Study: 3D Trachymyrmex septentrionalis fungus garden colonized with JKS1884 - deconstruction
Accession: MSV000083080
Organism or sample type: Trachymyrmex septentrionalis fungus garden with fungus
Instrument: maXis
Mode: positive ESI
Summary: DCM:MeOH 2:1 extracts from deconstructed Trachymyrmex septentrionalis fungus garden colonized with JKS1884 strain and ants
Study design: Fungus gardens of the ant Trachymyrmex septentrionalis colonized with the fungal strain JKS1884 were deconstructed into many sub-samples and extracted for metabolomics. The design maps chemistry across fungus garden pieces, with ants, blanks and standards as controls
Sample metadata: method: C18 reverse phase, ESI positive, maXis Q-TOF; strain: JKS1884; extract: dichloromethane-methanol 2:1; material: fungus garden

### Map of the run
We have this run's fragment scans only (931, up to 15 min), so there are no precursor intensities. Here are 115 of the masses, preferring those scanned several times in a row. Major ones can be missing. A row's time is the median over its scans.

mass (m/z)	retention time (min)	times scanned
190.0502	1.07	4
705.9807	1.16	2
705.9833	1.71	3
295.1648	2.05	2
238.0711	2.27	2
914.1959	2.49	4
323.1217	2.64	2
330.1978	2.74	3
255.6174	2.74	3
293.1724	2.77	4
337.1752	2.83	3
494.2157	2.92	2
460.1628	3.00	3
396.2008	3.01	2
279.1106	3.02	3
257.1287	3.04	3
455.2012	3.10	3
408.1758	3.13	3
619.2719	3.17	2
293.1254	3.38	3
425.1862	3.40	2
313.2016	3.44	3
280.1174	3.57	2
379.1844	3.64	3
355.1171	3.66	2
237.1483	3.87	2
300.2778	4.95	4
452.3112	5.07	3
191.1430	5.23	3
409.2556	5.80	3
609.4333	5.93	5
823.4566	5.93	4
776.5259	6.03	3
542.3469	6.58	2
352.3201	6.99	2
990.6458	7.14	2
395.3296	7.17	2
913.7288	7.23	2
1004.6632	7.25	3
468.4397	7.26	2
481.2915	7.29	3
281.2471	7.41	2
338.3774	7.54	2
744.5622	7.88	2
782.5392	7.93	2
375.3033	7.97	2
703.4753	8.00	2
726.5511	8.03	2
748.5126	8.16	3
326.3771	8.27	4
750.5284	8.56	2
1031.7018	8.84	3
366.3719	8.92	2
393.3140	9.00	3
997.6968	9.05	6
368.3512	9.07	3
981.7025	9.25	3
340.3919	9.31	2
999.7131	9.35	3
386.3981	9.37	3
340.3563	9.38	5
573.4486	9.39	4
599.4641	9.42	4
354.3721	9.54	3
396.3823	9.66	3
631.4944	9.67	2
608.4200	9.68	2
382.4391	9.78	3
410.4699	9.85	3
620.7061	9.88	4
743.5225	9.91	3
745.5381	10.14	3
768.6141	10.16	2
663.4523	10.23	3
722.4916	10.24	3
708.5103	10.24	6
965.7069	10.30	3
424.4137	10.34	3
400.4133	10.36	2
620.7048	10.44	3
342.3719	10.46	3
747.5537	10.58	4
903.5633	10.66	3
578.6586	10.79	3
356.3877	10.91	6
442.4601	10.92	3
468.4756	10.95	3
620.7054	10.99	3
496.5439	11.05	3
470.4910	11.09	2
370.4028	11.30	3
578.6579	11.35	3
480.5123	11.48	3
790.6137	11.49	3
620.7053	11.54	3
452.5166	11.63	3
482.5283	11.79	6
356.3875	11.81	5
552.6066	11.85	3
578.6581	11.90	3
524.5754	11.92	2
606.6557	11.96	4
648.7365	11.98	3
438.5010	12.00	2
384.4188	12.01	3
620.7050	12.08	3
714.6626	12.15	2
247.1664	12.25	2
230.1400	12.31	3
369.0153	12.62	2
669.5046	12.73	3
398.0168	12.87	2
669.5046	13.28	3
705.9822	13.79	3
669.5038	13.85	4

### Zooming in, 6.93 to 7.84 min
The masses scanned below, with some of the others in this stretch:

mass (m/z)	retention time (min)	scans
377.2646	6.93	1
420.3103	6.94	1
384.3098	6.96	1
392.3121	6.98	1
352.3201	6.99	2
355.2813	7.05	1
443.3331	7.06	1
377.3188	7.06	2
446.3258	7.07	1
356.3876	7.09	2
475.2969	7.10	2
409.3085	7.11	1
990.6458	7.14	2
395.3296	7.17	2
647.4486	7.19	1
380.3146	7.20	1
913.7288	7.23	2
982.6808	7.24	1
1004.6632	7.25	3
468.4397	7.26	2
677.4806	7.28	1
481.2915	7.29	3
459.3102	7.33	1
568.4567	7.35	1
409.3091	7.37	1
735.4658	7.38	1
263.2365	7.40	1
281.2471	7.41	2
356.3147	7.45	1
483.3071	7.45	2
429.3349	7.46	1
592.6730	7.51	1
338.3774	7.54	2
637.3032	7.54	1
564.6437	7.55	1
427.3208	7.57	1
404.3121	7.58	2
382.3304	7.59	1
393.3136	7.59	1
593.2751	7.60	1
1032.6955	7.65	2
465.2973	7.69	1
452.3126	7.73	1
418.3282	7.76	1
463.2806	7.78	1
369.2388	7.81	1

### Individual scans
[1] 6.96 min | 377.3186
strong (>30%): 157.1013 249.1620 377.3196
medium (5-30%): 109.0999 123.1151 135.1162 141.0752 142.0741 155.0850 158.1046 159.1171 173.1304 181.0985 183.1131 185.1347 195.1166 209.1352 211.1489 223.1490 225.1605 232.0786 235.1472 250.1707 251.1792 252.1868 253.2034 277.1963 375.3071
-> Tentative composition C28H41+. This scan alone may not settle the call.
Peak formulas, by exact mass: 377.3196 C28H41+ precursor; 277.1963 C21H25+; 251.1792 C19H23+; 250.1707 C19H22+•; 223.1490 C17H19+; 211.1489 C16H19+; 195.1166 C15H15+; 159.1171 C12H15+; 157.1013 C12H13+; 155.0850 C12H11+; 135.1162 C10H15+

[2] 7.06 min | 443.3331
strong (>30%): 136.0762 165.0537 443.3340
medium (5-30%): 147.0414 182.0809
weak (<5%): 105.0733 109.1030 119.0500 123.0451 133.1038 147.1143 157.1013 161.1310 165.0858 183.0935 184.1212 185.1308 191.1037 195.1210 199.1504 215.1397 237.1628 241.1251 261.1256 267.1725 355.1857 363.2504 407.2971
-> By mass alone: 157.1013 C12H13+, 136.0762 C8H10NO+, 123.0451 C7H7O2+. Often a marker: 136.0762 (tyrosine immonium); isomers are possible. No confident formula. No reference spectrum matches.

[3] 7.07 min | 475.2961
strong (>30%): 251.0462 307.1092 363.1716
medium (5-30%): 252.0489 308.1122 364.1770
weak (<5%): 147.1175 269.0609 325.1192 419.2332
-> C28H44O4P+; most likely C28H43O4P as [M+H]+. No structure assigned. Likely class: Organic phosphoric acids and derivatives.
Peak formulas, by exact mass: 363.1716 C20H28O4P+; 307.1092 C16H20O4P+; 251.0462 C12H12O4P+

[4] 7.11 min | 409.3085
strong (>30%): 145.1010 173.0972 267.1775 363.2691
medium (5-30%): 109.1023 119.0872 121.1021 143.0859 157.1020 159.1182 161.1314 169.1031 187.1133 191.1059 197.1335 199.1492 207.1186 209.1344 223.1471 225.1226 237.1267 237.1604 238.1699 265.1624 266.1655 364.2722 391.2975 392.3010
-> Tentative composition C28H41O2+. This scan alone may not settle the call.

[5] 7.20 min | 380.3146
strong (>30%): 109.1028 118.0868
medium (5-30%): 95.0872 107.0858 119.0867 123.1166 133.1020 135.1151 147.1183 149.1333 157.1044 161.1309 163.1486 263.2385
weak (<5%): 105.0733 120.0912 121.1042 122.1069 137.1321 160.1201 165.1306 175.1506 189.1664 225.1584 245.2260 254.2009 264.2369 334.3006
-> A weak lead: FA 18:2 amide of norvaline, C23H41NO3, [M+H]+.
Peak formulas, by exact mass: 263.2385 C18H31O+; 245.2260 C18H29+; 163.1486 C12H19+; 149.1333 C11H17+; 133.1020 C10H13+; 123.1166 C9H15+; 119.0867 C9H11+; 118.0868 C5H12NO2+; 107.0858 C8H11+

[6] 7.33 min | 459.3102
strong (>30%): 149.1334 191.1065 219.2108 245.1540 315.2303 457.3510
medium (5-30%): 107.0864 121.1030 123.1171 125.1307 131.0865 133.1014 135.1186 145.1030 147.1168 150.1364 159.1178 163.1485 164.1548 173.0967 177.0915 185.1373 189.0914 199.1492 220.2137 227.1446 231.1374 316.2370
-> C28H43O5+; most likely C28H42O5 as [M+H]+. No structure assigned.
Chance of each structure for C28H42O5 [M+H]+: Chaxine B, CC(C)C(C)C=CC(C)C1CCC2C(=CC(=O)OC3(C)CCC(O)CC3=O)C(=O)CCC21C 19%; other 81%
Peak formulas, by exact mass: 245.1540 C16H21O2+; 231.1374 C15H19O2+; 227.1446 C16H19O+; 219.2108 C16H27+; 199.1492 C15H19+; 191.1065 C12H15O2+; 189.0914 C12H13O2+; 177.0915 C11H13O2+; 173.0967 C12H13O+; 163.1485 C12H19+; 159.1178 C12H15+; 149.1334 C11H17+; 147.1168 C11H15+; 133.1014 C10H13+; 131.0865 C10H11+; 123.1171 C9H15+; 107.0864 C8H11+

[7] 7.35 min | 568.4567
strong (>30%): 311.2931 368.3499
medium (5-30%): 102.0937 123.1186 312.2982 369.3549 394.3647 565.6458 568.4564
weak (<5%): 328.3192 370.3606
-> The ion is C33H62NO6+. This scan alone may not settle the call.

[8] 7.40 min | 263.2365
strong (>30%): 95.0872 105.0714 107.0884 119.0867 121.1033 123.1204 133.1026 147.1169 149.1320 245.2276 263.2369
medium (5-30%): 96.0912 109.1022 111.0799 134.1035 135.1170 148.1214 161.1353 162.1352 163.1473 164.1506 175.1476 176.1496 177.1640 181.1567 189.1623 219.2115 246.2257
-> The ion is C18H31O+. This scan alone may not settle the call.

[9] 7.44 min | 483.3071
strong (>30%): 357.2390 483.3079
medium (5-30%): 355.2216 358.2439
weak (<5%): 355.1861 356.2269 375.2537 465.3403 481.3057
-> C28H44NaO5+; most likely C28H44O5 as [M+Na]+. No structure assigned.
Chance of each structure for C28H44O5 [M+Na]+: Chaxine D, CC(C)C(C)CCC(C)C1CCC2C(=CC(=O)OC3(C)CCC(O)CC3=O)C(=O)CCC21C 11%; other 89%
Peak formulas, by exact mass: 483.3079 C28H44NaO5+ precursor; 375.2537 C23H35O4+; 357.2390 C21H34NaO3+

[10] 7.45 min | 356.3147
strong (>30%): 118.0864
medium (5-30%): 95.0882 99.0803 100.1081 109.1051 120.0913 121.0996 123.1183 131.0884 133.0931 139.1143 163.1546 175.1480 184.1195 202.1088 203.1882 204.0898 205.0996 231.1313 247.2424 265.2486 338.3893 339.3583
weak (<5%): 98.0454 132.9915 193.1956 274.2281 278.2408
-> [M+H]+ of C21H41NO3; probably N-Palmitoyl valine, CCCCCCCCCCCCCCCC(=O)NC(C(=O)O)C(C)C or a near isomer. Likely class: Carboxylic acids and derivatives.
Peak formulas, by exact mass: 247.2424 C18H31+; 193.1956 C14H25+; 175.1480 C13H19+; 118.0864 C5H12NO2+; 99.0803 C6H11O+

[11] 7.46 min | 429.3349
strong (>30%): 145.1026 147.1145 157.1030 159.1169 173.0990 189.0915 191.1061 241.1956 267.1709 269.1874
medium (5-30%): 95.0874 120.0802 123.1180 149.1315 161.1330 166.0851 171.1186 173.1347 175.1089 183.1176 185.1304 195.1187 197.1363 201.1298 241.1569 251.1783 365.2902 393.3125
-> By mass alone: 161.1330 C12H17+, 159.1169 C12H15+, 123.1180 C9H15+, 120.0802 C8H10N+. Often a marker: 120.0802 (phenylalanine immonium); isomers are possible. No confident formula. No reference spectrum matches.

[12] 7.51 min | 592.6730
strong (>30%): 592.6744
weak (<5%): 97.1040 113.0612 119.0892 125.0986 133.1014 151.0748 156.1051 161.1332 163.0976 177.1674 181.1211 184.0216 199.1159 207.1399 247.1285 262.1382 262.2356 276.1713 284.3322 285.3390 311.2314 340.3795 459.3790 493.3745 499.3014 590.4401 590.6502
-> The ion is C41H86N+. This scan alone may not settle the call.

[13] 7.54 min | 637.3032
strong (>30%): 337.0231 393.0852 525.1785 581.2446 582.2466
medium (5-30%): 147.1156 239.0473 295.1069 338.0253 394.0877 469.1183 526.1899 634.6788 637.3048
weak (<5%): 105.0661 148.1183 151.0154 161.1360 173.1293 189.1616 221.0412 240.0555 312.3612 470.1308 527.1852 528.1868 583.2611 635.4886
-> Tentative composition C33H51O8P2+.
Chance of each structure for C33H50O8P2 [M+H]+: CC(C)(C)c1ccc(OP2(=O)OCC3(CO2)COP(=O)(Oc2ccc(C(C)(C)C)cc2C(C)(C)C)OC3)c(C(C)(C)C)c1 47%; other 53%
Peak formulas, by exact mass: 637.3048 C33H51O8P2+ precursor; 583.2611 C29H45O8P2+ (C4H6 lost); 581.2446 C29H43O8P2+ (C4H8 lost); 526.1899 C25H36O8P2+•; 525.1785 C25H35O8P2+; 469.1183 C21H27O8P2+; 393.0852 C15H23O8P2+; 337.0231 C11H15O8P2+; 295.1069 C8H25O7P2+; 239.0473 C11H12O4P+

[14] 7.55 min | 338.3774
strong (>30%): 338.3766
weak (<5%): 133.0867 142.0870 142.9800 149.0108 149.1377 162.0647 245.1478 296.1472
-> Tentative composition C23H48N+. This scan alone may not settle the call.

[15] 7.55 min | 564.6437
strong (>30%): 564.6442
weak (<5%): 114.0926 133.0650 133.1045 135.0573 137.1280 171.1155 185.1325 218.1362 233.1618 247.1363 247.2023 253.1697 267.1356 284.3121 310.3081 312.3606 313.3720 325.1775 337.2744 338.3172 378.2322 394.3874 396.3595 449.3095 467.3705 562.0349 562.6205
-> Tentative composition C39H82N+. This scan alone may not settle the call.

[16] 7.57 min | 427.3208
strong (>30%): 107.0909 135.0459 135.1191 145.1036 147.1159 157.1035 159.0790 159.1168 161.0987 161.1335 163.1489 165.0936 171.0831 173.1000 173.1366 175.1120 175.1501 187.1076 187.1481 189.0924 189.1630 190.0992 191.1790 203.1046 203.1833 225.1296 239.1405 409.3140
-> Tentative composition C28H43O3+.

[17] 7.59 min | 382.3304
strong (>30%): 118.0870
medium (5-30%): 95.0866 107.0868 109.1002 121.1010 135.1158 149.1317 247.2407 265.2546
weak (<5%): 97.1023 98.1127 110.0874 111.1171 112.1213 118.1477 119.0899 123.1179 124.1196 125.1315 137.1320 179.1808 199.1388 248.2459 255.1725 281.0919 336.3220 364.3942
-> Tentative formulas, best first: C23H44NO3+ 0.90. The first would be C23H43NO3 as [M+H]+. Assuming C23H44NO3+: assigned ions: 265.2546 C18H33O+, 121.1010 C9H13+, 118.0870 C5H12NO2+, 97.1023 C7H13+, 95.0866 C7H11+. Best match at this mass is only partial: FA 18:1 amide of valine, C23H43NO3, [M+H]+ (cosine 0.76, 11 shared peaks).

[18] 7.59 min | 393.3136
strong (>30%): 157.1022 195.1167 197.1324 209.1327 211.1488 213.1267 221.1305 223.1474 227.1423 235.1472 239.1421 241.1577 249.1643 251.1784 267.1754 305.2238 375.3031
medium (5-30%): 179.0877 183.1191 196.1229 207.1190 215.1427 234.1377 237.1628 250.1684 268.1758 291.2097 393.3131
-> Tentative composition C28H41O+.
Peak formulas, by exact mass: 393.3131 C28H41O+ precursor; 291.2097 C22H27+; 267.1754 C19H23O+; 249.1643 C19H21+; 227.1423 C16H19O+; 223.1474 C17H19+; 215.1427 C15H19O+; 213.1267 C15H17O+; 211.1488 C16H19+; 209.1327 C16H17+; 197.1324 C15H17+; 195.1167 C15H15+; 157.1022 C12H13+

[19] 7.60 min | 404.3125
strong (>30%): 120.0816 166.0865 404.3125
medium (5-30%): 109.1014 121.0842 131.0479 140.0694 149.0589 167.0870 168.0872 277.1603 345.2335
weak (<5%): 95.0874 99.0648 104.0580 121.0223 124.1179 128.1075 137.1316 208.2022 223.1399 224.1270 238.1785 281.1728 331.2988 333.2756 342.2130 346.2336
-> A weak lead: FA 18:1 amide of norvaline, C23H43NO3, [M+Na]+. This ion alone may not settle the call.
Peak formulas, by exact mass: 404.3125 C23H43NNaO3+ precursor; 224.1270 C10H19NNaO3+; 166.0865 C9H12NO2+; 140.0694 C5H11NNaO2+; 131.0479 C7H8NaO+; 120.0816 C8H10N+; 109.1014 C8H13+

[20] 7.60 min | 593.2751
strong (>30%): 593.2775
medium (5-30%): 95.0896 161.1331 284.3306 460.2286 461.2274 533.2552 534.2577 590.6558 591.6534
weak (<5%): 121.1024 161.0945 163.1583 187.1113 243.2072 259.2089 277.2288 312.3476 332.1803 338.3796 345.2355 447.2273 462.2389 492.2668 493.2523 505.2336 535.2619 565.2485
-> Tentative composition C32H42NaO9+. This scan alone may not settle the call.

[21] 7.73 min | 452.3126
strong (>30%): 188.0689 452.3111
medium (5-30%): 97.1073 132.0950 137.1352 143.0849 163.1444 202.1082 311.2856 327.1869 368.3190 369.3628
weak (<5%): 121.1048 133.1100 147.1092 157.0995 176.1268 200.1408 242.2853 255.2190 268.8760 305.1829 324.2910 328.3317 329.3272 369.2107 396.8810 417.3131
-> By mass alone: 163.1444 C7H19N2O2+, 143.0849 C11H11+. No confident formula. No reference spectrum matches.

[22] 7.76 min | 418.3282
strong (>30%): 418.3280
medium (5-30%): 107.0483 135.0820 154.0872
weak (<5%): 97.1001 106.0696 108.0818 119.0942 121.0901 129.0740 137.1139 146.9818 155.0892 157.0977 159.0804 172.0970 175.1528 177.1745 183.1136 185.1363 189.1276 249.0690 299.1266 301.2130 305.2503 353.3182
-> By mass alone: 157.0977 C7H13N2O2+, 154.0872 C8H12NO2+, 108.0818 C7H10N+. No confident formula. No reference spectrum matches.

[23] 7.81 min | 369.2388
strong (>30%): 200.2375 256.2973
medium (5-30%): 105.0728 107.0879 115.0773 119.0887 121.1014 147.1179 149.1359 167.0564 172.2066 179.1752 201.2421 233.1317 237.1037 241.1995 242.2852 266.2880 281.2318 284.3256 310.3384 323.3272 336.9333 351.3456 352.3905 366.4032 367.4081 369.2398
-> The ion is C22H34NaO3+. This ion alone may not settle the call.

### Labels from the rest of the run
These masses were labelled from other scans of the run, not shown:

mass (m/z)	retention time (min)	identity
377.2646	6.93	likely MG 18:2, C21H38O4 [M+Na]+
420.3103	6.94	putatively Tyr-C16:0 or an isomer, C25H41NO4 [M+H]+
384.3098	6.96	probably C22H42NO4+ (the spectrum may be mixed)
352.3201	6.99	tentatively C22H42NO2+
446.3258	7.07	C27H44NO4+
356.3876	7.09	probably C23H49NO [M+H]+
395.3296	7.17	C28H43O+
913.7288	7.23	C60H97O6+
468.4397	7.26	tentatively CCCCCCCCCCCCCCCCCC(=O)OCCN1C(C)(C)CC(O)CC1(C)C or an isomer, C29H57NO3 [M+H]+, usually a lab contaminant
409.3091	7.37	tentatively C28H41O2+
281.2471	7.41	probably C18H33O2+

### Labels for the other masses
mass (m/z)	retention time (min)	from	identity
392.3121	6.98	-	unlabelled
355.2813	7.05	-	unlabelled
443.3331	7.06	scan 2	unlabelled
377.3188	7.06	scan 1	tentatively C28H41+
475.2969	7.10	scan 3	probably C28H43O4P [M+H]+
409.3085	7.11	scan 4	tentatively C28H41O2+
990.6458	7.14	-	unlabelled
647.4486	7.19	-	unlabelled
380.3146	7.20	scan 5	tentatively FA 18:2 amide of norvaline, C23H41NO3 [M+H]+
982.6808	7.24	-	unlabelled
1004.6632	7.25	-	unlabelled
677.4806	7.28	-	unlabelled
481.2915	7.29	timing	probably [M+Na]+ of the molecule that gives 459.3102 (C28H42O5)
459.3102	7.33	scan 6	probably C28H42O5 [M+H]+
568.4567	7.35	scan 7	probably C33H62NO6+
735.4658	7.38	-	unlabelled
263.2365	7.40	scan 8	probably C18H31O+
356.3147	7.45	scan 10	likely N-Palmitoyl valine or an isomer, C21H41NO3 [M+H]+
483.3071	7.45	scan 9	probably C28H44O5 [M+Na]+
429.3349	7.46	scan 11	unlabelled
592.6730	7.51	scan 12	probably C41H86N+
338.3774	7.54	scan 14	tentatively C23H48N+
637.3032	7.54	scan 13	tentatively C33H51O8P2+
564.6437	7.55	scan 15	tentatively C39H82N+
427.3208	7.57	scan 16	tentatively C28H43O3+
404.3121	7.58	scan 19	tentatively FA 18:1 amide of norvaline, C23H43NO3 [M+Na]+
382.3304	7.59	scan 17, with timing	probably [M+H]+ of the molecule that gives 404.3121 (tentatively FA 18:1 amide of norvaline)
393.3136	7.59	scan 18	tentatively C28H41O+
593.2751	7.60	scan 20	tentatively C32H42NaO9+
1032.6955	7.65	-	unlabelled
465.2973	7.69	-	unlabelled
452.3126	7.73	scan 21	unlabelled
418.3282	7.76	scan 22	unlabelled
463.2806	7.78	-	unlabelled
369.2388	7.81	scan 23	probably C22H34NaO3+

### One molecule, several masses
- At 7.33 min, 2 masses probably come from one molecule, C28H42O5: 459.3102 [M+H]+ and 481.2915 [M+Na]+.
- At 7.58 min, 2 masses probably come from one molecule, tentatively FA 18:1 amide of norvaline (C23H43NO3): 404.3121 [M+Na]+ and 382.3304 [M+H]+.